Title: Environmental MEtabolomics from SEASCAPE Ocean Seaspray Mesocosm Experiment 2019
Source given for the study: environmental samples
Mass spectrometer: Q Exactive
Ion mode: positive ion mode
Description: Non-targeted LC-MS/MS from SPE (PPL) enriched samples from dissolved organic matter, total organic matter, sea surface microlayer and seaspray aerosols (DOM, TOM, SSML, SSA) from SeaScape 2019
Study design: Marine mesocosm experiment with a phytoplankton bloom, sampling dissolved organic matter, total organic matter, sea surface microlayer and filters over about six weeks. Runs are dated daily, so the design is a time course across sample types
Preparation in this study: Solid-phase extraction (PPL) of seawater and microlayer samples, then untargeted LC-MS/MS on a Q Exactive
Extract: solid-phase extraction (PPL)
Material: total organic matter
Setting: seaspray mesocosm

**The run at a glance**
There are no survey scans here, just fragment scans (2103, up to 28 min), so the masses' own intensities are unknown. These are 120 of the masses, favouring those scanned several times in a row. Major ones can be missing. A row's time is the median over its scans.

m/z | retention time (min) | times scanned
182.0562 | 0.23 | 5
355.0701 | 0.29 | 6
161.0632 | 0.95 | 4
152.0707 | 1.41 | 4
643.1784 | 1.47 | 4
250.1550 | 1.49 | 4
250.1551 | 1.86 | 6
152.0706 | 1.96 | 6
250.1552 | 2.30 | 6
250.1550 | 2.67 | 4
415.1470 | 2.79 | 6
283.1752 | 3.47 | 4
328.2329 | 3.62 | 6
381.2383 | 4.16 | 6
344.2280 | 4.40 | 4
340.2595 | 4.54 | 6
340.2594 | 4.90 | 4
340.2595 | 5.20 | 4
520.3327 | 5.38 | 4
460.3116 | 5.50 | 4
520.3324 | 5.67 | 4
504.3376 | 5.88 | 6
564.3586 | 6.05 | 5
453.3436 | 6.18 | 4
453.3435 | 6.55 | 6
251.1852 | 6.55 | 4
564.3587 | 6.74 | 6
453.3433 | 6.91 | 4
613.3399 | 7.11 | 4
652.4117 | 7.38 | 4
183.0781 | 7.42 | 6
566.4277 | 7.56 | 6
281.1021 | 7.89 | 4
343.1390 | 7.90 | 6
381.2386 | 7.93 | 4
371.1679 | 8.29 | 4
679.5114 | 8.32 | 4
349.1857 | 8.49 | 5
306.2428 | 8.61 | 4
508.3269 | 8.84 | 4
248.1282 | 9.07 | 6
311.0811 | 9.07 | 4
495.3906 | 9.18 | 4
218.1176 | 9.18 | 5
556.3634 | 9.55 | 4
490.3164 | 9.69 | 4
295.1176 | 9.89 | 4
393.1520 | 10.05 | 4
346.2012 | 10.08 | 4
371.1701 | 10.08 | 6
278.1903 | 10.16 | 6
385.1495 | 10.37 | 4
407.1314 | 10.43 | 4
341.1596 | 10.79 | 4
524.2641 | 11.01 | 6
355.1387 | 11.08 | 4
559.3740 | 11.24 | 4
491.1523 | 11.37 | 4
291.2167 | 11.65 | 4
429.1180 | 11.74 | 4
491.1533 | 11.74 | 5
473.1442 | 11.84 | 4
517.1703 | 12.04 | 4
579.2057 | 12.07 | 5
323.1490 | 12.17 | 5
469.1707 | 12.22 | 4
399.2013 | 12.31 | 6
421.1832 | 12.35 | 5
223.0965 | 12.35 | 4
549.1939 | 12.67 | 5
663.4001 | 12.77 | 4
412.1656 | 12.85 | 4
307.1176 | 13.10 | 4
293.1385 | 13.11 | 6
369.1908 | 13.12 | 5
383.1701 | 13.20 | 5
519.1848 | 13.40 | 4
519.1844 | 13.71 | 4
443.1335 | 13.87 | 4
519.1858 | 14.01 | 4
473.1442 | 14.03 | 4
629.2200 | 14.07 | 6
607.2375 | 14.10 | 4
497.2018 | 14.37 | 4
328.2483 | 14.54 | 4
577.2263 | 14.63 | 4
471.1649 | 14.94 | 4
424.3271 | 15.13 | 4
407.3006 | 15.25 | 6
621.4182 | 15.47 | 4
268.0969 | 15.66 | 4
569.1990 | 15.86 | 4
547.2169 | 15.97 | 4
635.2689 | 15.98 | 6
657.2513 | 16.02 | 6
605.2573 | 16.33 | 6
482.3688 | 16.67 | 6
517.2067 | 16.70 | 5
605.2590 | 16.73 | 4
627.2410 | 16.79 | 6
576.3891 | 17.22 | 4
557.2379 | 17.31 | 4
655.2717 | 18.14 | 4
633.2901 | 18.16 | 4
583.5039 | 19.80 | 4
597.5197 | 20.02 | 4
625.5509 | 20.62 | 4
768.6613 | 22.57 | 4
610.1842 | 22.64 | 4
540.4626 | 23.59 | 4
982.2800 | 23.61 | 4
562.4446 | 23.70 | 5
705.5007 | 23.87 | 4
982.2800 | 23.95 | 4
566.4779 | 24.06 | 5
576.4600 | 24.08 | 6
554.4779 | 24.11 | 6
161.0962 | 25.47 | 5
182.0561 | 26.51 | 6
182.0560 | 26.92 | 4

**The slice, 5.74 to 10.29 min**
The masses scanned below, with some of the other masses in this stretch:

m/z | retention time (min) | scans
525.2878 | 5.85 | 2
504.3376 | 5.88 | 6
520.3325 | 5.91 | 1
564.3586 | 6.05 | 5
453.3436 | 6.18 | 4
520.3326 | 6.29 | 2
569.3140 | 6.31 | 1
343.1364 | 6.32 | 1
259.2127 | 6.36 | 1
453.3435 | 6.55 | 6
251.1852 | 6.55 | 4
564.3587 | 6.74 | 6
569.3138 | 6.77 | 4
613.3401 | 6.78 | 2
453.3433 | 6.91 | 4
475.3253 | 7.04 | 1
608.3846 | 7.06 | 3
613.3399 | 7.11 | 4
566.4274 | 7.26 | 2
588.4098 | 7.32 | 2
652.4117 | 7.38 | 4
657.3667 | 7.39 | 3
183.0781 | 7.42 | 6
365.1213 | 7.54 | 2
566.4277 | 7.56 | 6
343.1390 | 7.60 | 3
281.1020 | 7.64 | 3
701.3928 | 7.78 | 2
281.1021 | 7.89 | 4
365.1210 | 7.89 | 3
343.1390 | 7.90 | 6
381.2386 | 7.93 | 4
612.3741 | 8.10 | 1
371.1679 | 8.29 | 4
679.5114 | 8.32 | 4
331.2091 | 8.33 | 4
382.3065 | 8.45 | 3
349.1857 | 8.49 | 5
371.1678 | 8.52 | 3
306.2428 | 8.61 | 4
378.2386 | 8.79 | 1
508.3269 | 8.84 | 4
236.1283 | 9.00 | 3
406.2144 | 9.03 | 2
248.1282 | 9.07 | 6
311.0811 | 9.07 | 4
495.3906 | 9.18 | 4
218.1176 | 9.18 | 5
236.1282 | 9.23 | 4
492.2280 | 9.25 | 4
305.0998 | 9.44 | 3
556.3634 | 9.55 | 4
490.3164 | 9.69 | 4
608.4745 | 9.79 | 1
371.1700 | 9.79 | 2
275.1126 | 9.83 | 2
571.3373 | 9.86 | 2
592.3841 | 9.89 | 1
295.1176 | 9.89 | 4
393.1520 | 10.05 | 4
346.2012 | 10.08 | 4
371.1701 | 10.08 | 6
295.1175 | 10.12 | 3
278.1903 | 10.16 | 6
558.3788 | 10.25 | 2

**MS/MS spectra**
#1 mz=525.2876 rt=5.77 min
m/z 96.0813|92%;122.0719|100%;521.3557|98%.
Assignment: The ion is C22H46NaO12+. This ion alone may not settle the call.

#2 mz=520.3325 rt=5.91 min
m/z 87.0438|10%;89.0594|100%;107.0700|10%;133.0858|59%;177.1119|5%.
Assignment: undecaethylene glycol, C22H46O12, [M+NH4]+, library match (level 2). SMILES C(COCCOCCOCCOCCO)OCCOCCOCCOCCOCCOCCO Isomers are not excluded. Belongs to Organic oxygen compounds / Organooxygen compounds.
Assigned peaks: m/z 87.0438 C4H7O2+ | m/z 89.0594 C4H9O2+ | m/z 133.0858 C6H13O3+ | m/z 177.1119 C8H17O4+

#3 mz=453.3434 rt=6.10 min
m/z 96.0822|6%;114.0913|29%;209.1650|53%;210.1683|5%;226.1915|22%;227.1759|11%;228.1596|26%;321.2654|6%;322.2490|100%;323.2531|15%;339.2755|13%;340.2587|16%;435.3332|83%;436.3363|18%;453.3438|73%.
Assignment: The ion is C24H45N4O4+. (p = 0.98). Likely class: Lactams.
Assigned peaks: m/z 114.0913 C6H12NO+ | m/z 209.1650 C12H21N2O+ | m/z 226.1915 C12H24N3O+ | m/z 227.1759 C12H23N2O2+ | m/z 228.1596 C12H22NO3+ | m/z 321.2654 C18H33N4O+ | m/z 322.2490 C18H32N3O2+ | m/z 339.2755 C18H35N4O2+ | m/z 340.2587 C18H34N3O3+ | m/z 435.3332 C24H43N4O3+ loss of H2O | m/z 453.3438 precursor

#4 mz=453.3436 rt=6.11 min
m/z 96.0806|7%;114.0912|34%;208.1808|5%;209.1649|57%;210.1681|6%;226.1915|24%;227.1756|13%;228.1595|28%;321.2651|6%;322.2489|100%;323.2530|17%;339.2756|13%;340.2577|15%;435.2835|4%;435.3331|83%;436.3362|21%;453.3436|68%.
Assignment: The ion is C24H45N4O4+. (p = 0.98).
Assigned peaks: m/z 96.0806 C6H10N+ | m/z 114.0912 C6H12NO+ | m/z 208.1808 C12H22N3+ | m/z 209.1649 C12H21N2O+ | m/z 226.1915 C12H24N3O+ | m/z 227.1756 C12H23N2O2+ | m/z 228.1595 C12H22NO3+ | m/z 321.2651 C18H33N4O+ | m/z 322.2489 C18H32N3O2+ | m/z 339.2756 C18H35N4O2+ | m/z 435.3331 C24H43N4O3+ loss of H2O | m/z 453.3436 precursor

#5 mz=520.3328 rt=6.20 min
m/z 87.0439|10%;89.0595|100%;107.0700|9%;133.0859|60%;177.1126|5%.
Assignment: [M+NH4]+ of undecaethylene glycol (C22H46O12); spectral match. OCCOCCOCCOCCOCCOCCOCCOCCOCCOCCOCCO.
Assigned peaks: m/z 87.0439 C4H7O2+ | m/z 89.0595 C4H9O2+ | m/z 133.0859 C6H13O3+ | m/z 177.1126 C8H17O4+

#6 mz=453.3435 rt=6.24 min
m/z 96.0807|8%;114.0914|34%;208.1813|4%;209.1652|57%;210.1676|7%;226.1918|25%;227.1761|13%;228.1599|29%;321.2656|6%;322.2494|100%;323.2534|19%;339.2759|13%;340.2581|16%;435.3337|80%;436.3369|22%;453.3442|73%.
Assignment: The ion is C24H45N4O4+. (p = 0.98).
Assigned peaks: m/z 96.0807 C6H10N+ | m/z 114.0914 C6H12NO+ | m/z 208.1813 C12H22N3+ | m/z 209.1652 C12H21N2O+ | m/z 226.1918 C12H24N3O+ | m/z 227.1761 C12H23N2O2+ | m/z 228.1599 C12H22NO3+ | m/z 322.2494 C18H32N3O2+ | m/z 339.2759 C18H35N4O2+ | m/z 340.2581 C18H34N3O3+ | m/z 435.3337 C24H43N4O3+ loss of H2O | m/z 453.3442 precursor

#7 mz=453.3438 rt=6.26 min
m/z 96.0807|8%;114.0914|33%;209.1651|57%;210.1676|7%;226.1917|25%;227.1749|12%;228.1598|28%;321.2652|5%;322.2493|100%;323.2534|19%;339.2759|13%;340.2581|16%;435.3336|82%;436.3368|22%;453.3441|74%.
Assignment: The ion is C24H45N4O4+. (p = 0.98). Likely class: Lactams.
Assigned peaks: m/z 96.0807 C6H10N+ | m/z 114.0914 C6H12NO+ | m/z 209.1651 C12H21N2O+ | m/z 226.1917 C12H24N3O+ | m/z 227.1749 C12H23N2O2+ | m/z 228.1598 C12H22NO3+ | m/z 321.2652 C18H33N4O+ | m/z 322.2493 C18H32N3O2+ | m/z 339.2759 C18H35N4O2+ | m/z 340.2581 C18H34N3O3+ | m/z 435.3336 C24H43N4O3+ loss of H2O | m/z 453.3441 precursor

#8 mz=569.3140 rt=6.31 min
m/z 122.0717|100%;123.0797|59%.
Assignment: [M+Na]+ of C24H50O13: dodecaethylene glycol, OCCOCCOCCOCCOCCOCCOCCOCCOCCOCCOCCOCCO. (p = 0.90). Likely class: Organooxygen compounds. This ion alone may not settle the call.
Assigned peaks: m/z 122.0717 C8H10O+• | m/z 123.0797 C8H11O+

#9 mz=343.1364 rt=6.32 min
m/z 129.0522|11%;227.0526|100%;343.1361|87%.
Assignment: C14H24NaO8+; most likely C14H24O8 as [M+Na]+. No structure assigned. (p = 0.99).
Assigned peaks: m/z 129.0522 C4H10NaO3+ | m/z 227.0526 C8H12NaO6+ | m/z 343.1361 precursor

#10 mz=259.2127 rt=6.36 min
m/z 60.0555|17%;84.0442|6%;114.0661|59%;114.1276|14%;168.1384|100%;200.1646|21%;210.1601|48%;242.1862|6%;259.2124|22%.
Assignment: C12H27N4O2+; most likely C12H26N4O2 as [M+H]+. No structure assigned. (p = 0.85).
Assigned peaks: m/z 84.0442 C4H6NO+ | m/z 114.0661 C4H8N3O+ | m/z 114.1276 C7H16N+ | m/z 168.1384 C10H18NO+ loss of C2H9N3O | m/z 200.1646 C11H22NO2+ loss of CH5N3 | m/z 210.1601 C11H20N3O+ | m/z 242.1862 C12H24N3O2+ loss of NH3 | m/z 259.2124 precursor

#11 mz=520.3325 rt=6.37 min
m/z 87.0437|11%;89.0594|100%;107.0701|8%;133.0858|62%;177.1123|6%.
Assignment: Neutral formula C22H46O12 ([M+NH4]+); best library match undecaethylene glycol, SMILES C(COCCOCCOCCOCCOCCOCCOCCO)OCCOCCOCCO. Stereochemistry is not determined. (Organooxygen compounds).
Assigned peaks: m/z 87.0437 C4H7O2+ | m/z 89.0594 C4H9O2+ | m/z 133.0858 C6H13O3+ | m/z 177.1123 C8H17O4+

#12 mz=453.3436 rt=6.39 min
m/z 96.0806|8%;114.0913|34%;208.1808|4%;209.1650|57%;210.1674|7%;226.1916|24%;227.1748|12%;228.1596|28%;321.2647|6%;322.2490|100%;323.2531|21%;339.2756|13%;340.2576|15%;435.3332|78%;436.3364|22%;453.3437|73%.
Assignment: The ion is C24H45N4O4+. (p = 0.98).
Assigned peaks: m/z 96.0806 C6H10N+ | m/z 114.0913 C6H12NO+ | m/z 208.1808 C12H22N3+ | m/z 209.1650 C12H21N2O+ | m/z 226.1916 C12H24N3O+ | m/z 227.1748 C12H23N2O2+ | m/z 228.1596 C12H22NO3+ | m/z 321.2647 C18H33N4O+ | m/z 322.2490 C18H32N3O2+ | m/z 339.2756 C18H35N4O2+ | m/z 435.3332 C24H43N4O3+ loss of H2O | m/z 453.3437 precursor

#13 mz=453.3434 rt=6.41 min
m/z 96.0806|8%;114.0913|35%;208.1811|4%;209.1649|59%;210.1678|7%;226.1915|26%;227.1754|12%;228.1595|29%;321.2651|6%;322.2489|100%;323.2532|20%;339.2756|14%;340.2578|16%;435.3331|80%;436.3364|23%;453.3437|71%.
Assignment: The ion is C24H45N4O4+. (p = 0.98).
Assigned peaks: m/z 96.0806 C6H10N+ | m/z 114.0913 C6H12NO+ | m/z 208.1811 C12H22N3+ | m/z 209.1649 C12H21N2O+ | m/z 226.1915 C12H24N3O+ | m/z 227.1754 C12H23N2O2+ | m/z 228.1595 C12H22NO3+ | m/z 321.2651 C18H33N4O+ | m/z 322.2489 C18H32N3O2+ | m/z 339.2756 C18H35N4O2+ | m/z 435.3331 C24H43N4O3+ loss of H2O | m/z 453.3437 precursor

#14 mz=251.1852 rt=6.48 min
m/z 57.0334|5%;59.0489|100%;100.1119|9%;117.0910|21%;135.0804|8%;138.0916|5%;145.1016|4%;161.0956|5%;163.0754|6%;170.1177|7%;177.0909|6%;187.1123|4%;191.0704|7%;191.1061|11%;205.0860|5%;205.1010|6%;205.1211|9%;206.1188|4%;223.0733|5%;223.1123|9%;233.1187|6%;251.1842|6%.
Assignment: C12H27O5+; most likely C12H26O5 as [M+H]+. No structure assigned. (p = 0.97). Likely class: Organooxygen compounds.
Candidates for C12H26O5 [M+H]+, with the chance of each: 0.49 Tetrapropylene glycol, CC(O)COC(C)COC(C)COC(C)CO | 0.05 CC(O)COC(C)COCC(C)OCC(C)O | 0.46 not listed
Assigned peaks: m/z 57.0334 C3H5O+ | m/z 59.0489 C3H7O+ | m/z 117.0910 C6H13O2+ | m/z 135.0804 C9H11O+ | m/z 251.1842 precursor

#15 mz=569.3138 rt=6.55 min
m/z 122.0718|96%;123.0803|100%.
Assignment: [M+Na]+ of C24H50O13: dodecaethylene glycol, OCCOCCOCCOCCOCCOCCOCCOCCOCCOCCOCCOCCO. (p = 0.90). Likely class: Organooxygen compounds. This ion alone may not settle the call.
Assigned peaks: m/z 122.0718 C8H10O+• | m/z 123.0803 C8H11O+

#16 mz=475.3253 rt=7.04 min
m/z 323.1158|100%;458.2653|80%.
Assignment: The ion is C24H44N4NaO4+. This ion alone may not settle the call.

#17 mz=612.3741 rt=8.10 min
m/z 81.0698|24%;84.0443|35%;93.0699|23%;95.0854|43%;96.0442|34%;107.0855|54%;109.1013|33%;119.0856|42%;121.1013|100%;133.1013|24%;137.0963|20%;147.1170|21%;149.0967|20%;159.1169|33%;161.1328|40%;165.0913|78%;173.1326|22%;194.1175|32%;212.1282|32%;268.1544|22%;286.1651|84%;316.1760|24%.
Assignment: The ion is C32H54NO10+. (p = 0.98).
Assigned peaks: m/z 81.0698 C6H9+ | m/z 84.0443 C4H6NO+ | m/z 93.0699 C7H9+ | m/z 95.0854 C7H11+ | m/z 96.0442 C5H6NO+ | m/z 107.0855 C8H11+ | m/z 109.1013 C8H13+ | m/z 119.0856 C9H11+ | m/z 121.1013 C9H13+ | m/z 133.1013 C10H13+ | m/z 137.0963 C9H13O+ | m/z 147.1170 C11H15+ | m/z 149.0967 C10H13O+ | m/z 159.1169 C12H15+ | m/z 161.1328 C12H17+ | m/z 165.0913 C10H13O2+ | m/z 173.1326 C13H17+ | m/z 194.1175 C11H16NO2+ | m/z 212.1282 C11H18NO3+ | m/z 268.1544 C14H22NO4+ | m/z 286.1651 C14H24NO5+ | m/z 316.1760 C15H26NO6+

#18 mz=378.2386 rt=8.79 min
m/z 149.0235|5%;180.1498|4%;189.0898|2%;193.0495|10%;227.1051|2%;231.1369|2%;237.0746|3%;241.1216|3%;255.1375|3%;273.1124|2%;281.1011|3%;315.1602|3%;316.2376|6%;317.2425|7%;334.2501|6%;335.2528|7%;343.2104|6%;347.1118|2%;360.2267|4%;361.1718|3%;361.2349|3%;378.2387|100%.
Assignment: Neutral losses: H2O to 360.2267.

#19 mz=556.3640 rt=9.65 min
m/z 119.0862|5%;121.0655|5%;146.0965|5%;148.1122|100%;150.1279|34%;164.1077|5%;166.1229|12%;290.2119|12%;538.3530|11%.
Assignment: Neutral losses: H2O to 538.3530. Fragments with one fitting formula: 166.1229 C10H16NO+, 150.1279 C10H16N+, 148.1122 C10H14N+.

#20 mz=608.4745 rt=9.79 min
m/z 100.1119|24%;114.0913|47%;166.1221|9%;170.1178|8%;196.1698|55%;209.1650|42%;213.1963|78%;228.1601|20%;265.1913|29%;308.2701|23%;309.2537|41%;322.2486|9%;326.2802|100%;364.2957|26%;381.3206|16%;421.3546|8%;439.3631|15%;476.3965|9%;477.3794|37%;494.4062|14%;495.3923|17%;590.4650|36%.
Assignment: C33H62N5O5+; most likely C33H61N5O5 as [M+H]+. No structure assigned. This scan alone may not settle the call. (p = 0.71).
Assigned peaks: m/z 100.1119 C6H14N+ | m/z 114.0913 C6H12NO+ | m/z 166.1221 C10H16NO+ | m/z 170.1178 C9H16NO2+ | m/z 196.1698 C12H22NO+ | m/z 209.1650 C12H21N2O+ | m/z 213.1963 C12H25N2O+ | m/z 228.1601 C12H22NO3+ | m/z 265.1913 C15H25N2O2+ | m/z 308.2701 C18H34N3O+ | m/z 309.2537 C18H33N2O2+ | m/z 322.2486 C18H32N3O2+ | m/z 326.2802 C18H36N3O2+ | m/z 364.2957 C21H38N3O2+ | m/z 439.3631 C24H47N4O3+ | m/z 476.3965 C27H50N5O2+ | m/z 477.3794 C27H49N4O3+ | m/z 494.4062 C27H52N5O3+ | m/z 590.4650 C33H60N5O4+ loss of H2O

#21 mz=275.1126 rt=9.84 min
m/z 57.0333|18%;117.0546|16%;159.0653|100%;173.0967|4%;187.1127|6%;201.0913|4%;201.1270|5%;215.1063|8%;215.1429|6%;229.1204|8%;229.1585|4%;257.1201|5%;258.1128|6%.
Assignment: Ion formula probably C12H19O7+. (p = 0.57).
Candidates for C12H18O7 [M+H]+, with the chance of each: 0.09 2,3-diacetyloxypropyl 4-oxopentanoate, CC(=O)CCC(=O)OCC(COC(C)=O)OC(C)=O | 0.08 CC(=O)CCC(=O)OC(COC(C)=O)COC(C)=O (in silico) | 0.83 not listed
Assigned peaks: m/z 57.0333 C3H5O+ | m/z 117.0546 C5H9O3+ | m/z 159.0653 C7H11O4+

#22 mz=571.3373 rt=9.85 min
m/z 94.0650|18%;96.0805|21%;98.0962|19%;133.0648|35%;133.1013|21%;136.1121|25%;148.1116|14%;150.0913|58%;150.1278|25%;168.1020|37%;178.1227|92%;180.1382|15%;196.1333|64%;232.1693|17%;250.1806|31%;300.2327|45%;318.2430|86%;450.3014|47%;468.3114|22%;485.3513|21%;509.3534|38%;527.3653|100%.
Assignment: C32H47N2O7+; most likely C32H46N2O7 as [M+H]+. No structure assigned. This scan alone may not settle the call. (p = 0.80).
Assigned peaks: m/z 94.0650 C6H8N+ | m/z 96.0805 C6H10N+ | m/z 98.0962 C6H12N+ | m/z 133.0648 C9H9O+ | m/z 133.1013 C10H13+ | m/z 136.1121 C9H14N+ | m/z 148.1116 C10H14N+ | m/z 150.0913 C9H12NO+ | m/z 150.1278 C10H16N+ | m/z 168.1020 C9H14NO2+ | m/z 178.1227 C11H16NO+ | m/z 180.1382 C11H18NO+ | m/z 196.1333 C11H18NO2+ | m/z 232.1693 C15H22NO+ | m/z 250.1806 C15H24NO2+ | m/z 300.2327 C20H30NO+ | m/z 318.2430 C20H32NO2+ | m/z 468.3114 C29H42NO4+

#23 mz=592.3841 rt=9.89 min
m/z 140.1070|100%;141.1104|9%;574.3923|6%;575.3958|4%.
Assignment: Ion formula probably C33H54NO8+. This scan alone may not settle the call. (p = 0.89).
Assigned peaks: m/z 140.1070 C8H14NO+

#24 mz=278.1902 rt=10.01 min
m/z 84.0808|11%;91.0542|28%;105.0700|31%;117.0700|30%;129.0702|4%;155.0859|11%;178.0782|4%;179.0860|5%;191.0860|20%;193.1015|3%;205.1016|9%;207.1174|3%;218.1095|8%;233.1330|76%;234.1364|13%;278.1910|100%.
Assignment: The ion is C20H24N+. (p = 1.00). Likely class: Dibenzocycloheptenes.
Assigned peaks: m/z 84.0808 C5H10N+ | m/z 91.0542 C7H7+ | m/z 105.0700 C8H9+ | m/z 117.0700 C9H9+ | m/z 129.0702 C10H9+ | m/z 155.0859 C12H11+ | m/z 179.0860 C14H11+ loss of C6H13N | m/z 191.0860 C15H11+ loss of C5H13N | m/z 193.1015 C15H13+ loss of C5H11N | m/z 205.1016 C16H13+ loss of C4H11N | m/z 207.1174 C16H15+ loss of C4H9N | m/z 218.1095 C17H14+• | m/z 233.1330 C18H17+ loss of C2H7N | m/z 278.1910 precursor

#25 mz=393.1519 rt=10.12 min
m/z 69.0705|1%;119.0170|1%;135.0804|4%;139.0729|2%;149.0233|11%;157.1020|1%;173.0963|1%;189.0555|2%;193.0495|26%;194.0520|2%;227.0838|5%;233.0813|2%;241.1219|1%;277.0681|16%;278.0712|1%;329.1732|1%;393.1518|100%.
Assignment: Ion formula probably C18H26NaO8+. (p = 0.51).
Assigned peaks: m/z 69.0705 C5H9+ | m/z 135.0804 C9H11O+ | m/z 139.0729 C6H12NaO2+ | m/z 149.0233 C8H5O3+ | m/z 157.1020 C12H13+ | m/z 173.0963 C12H13O+ | m/z 193.0495 C10H9O4+ | m/z 233.0813 C13H13O4+ | m/z 241.1219 C16H17O2+ | m/z 277.0681 C12H14NaO6+ | m/z 393.1518 precursor

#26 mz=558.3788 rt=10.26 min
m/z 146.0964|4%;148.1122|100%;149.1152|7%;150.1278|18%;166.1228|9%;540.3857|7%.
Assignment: Fragments with one fitting formula: 166.1228 C10H16NO+, 150.1278 C10H16N+, 148.1122 C10H14N+.

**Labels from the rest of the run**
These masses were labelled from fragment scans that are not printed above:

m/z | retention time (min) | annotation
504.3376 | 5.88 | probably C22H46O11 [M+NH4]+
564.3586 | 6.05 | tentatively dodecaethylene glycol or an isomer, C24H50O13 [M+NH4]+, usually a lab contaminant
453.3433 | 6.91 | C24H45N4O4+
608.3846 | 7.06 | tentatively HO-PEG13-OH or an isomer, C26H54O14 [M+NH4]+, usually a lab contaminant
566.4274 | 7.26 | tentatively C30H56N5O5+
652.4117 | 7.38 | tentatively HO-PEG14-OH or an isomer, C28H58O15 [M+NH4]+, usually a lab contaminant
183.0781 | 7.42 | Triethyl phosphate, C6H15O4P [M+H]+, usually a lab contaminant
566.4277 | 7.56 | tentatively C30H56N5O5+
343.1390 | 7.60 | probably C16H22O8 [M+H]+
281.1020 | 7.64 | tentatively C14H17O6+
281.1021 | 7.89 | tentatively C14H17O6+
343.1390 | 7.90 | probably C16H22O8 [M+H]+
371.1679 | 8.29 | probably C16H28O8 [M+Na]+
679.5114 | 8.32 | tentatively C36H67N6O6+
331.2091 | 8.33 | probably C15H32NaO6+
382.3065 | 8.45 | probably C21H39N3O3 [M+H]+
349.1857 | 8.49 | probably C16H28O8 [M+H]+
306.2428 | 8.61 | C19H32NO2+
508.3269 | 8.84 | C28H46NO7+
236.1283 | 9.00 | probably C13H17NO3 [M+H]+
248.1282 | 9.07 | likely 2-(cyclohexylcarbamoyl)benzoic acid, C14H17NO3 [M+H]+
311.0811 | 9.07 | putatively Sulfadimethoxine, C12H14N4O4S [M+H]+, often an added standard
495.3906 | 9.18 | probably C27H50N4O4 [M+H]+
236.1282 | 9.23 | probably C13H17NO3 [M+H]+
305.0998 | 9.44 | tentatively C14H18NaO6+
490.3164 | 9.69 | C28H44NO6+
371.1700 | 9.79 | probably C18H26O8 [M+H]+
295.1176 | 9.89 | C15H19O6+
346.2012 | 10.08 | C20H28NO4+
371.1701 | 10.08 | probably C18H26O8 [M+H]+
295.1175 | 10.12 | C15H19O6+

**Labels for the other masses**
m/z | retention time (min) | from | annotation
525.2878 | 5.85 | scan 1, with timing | probably [M+Na]+ of the molecule that gives 520.3325 (putatively undecaethylene glycol), usually a lab contaminant
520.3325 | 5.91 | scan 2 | putatively undecaethylene glycol, C22H46O12 [M+NH4]+, usually a lab contaminant
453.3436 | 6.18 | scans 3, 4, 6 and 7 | C24H45N4O4+
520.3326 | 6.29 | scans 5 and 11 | putatively undecaethylene glycol, C22H46O12 [M+NH4]+, usually a lab contaminant
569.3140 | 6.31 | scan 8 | likely dodecaethylene glycol, C24H50O13 [M+Na]+, usually a lab contaminant
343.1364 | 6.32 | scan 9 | probably C14H24O8 [M+Na]+
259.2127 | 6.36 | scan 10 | probably C12H26N4O2 [M+H]+
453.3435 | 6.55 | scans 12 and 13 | C24H45N4O4+
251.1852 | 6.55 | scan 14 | probably C12H26O5 [M+H]+
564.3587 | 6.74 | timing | probably [M+NH4]+ of the molecule that gives 569.3138 (likely dodecaethylene glycol), usually a lab contaminant
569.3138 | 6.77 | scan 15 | likely dodecaethylene glycol, C24H50O13 [M+Na]+, usually a lab contaminant
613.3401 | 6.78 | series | probably a PEG-type polymer or detergent, one of a series 44.026 Da apart in neutral mass
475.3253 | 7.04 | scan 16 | probably C24H44N4NaO4+
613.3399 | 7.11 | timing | probably [M+Na]+ of the molecule that gives 608.3846 (tentatively HO-PEG13-OH or an isomer), usually a lab contaminant
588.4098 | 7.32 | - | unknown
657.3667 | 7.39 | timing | probably [M+Na]+ of the molecule that gives 652.4117 (tentatively HO-PEG14-OH or an isomer), usually a lab contaminant
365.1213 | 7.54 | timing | probably [M+Na]+ of the molecule that gives 343.1390 (C16H22O8)
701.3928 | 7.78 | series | probably a PEG-type polymer or detergent, one of a series 44.026 Da apart in neutral mass
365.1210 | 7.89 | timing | probably [M+Na]+ of the molecule that gives 343.1390 (C16H22O8)
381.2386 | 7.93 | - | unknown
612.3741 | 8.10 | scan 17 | C32H54NO10+
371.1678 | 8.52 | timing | probably [M+Na]+ of the molecule that gives 349.1857 (C16H28O8)
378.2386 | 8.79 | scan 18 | unknown
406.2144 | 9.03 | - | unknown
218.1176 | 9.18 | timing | probably [M+H-H2O]+ of the molecule that gives 236.1282 (C13H17NO3)
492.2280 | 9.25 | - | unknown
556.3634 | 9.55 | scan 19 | unknown
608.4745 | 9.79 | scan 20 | probably C33H61N5O5 [M+H]+
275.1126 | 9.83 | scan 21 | tentatively C12H19O7+
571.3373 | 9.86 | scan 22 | probably C32H46N2O7 [M+H]+
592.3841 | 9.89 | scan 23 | tentatively C33H54NO8+
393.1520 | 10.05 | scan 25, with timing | probably [M+Na]+ of the molecule that gives 371.1701 (C18H26O8)
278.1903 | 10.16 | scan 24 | C20H24N+
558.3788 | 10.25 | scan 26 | unknown

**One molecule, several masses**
- At 5.91 min, 2 masses probably come from one molecule, putatively undecaethylene glycol (C22H46O12), usually a lab contaminant: 520.3325 [M+NH4]+ and 525.2878 [M+Na]+.
- At 6.77 min, 2 masses probably come from one molecule, likely dodecaethylene glycol (C24H50O13), usually a lab contaminant: 569.3138 [M+Na]+ and 564.3587 [M+NH4]+.
- At 7.06 min, 2 masses probably come from one molecule, tentatively HO-PEG13-OH or an isomer (C26H54O14), usually a lab contaminant: 608.3846 [M+NH4]+ and 613.3399 [M+Na]+.
- At 7.38 min, 2 masses probably come from one molecule, tentatively HO-PEG14-OH or an isomer (C28H58O15), usually a lab contaminant: 652.4117 [M+NH4]+ and 657.3667 [M+Na]+.
- At 7.60 min, 2 masses probably come from one molecule, C16H22O8: 343.1390 [M+H]+ and 365.1213 [M+Na]+.
- At 7.90 min, 2 masses probably come from one molecule, C16H22O8: 343.1390 [M+H]+ and 365.1210 [M+Na]+.
- At 8.49 min, 2 masses probably come from one molecule, C16H28O8: 349.1857 [M+H]+ and 371.1678 [M+Na]+.
- At 9.23 min, 2 masses probably come from one molecule, C13H17NO3: 236.1282 [M+H]+ and 218.1176 [M+H-H2O]+.
- At 10.08 min, 2 masses probably come from one molecule, C18H26O8: 371.1701 [M+H]+ and 393.1520 [M+Na]+.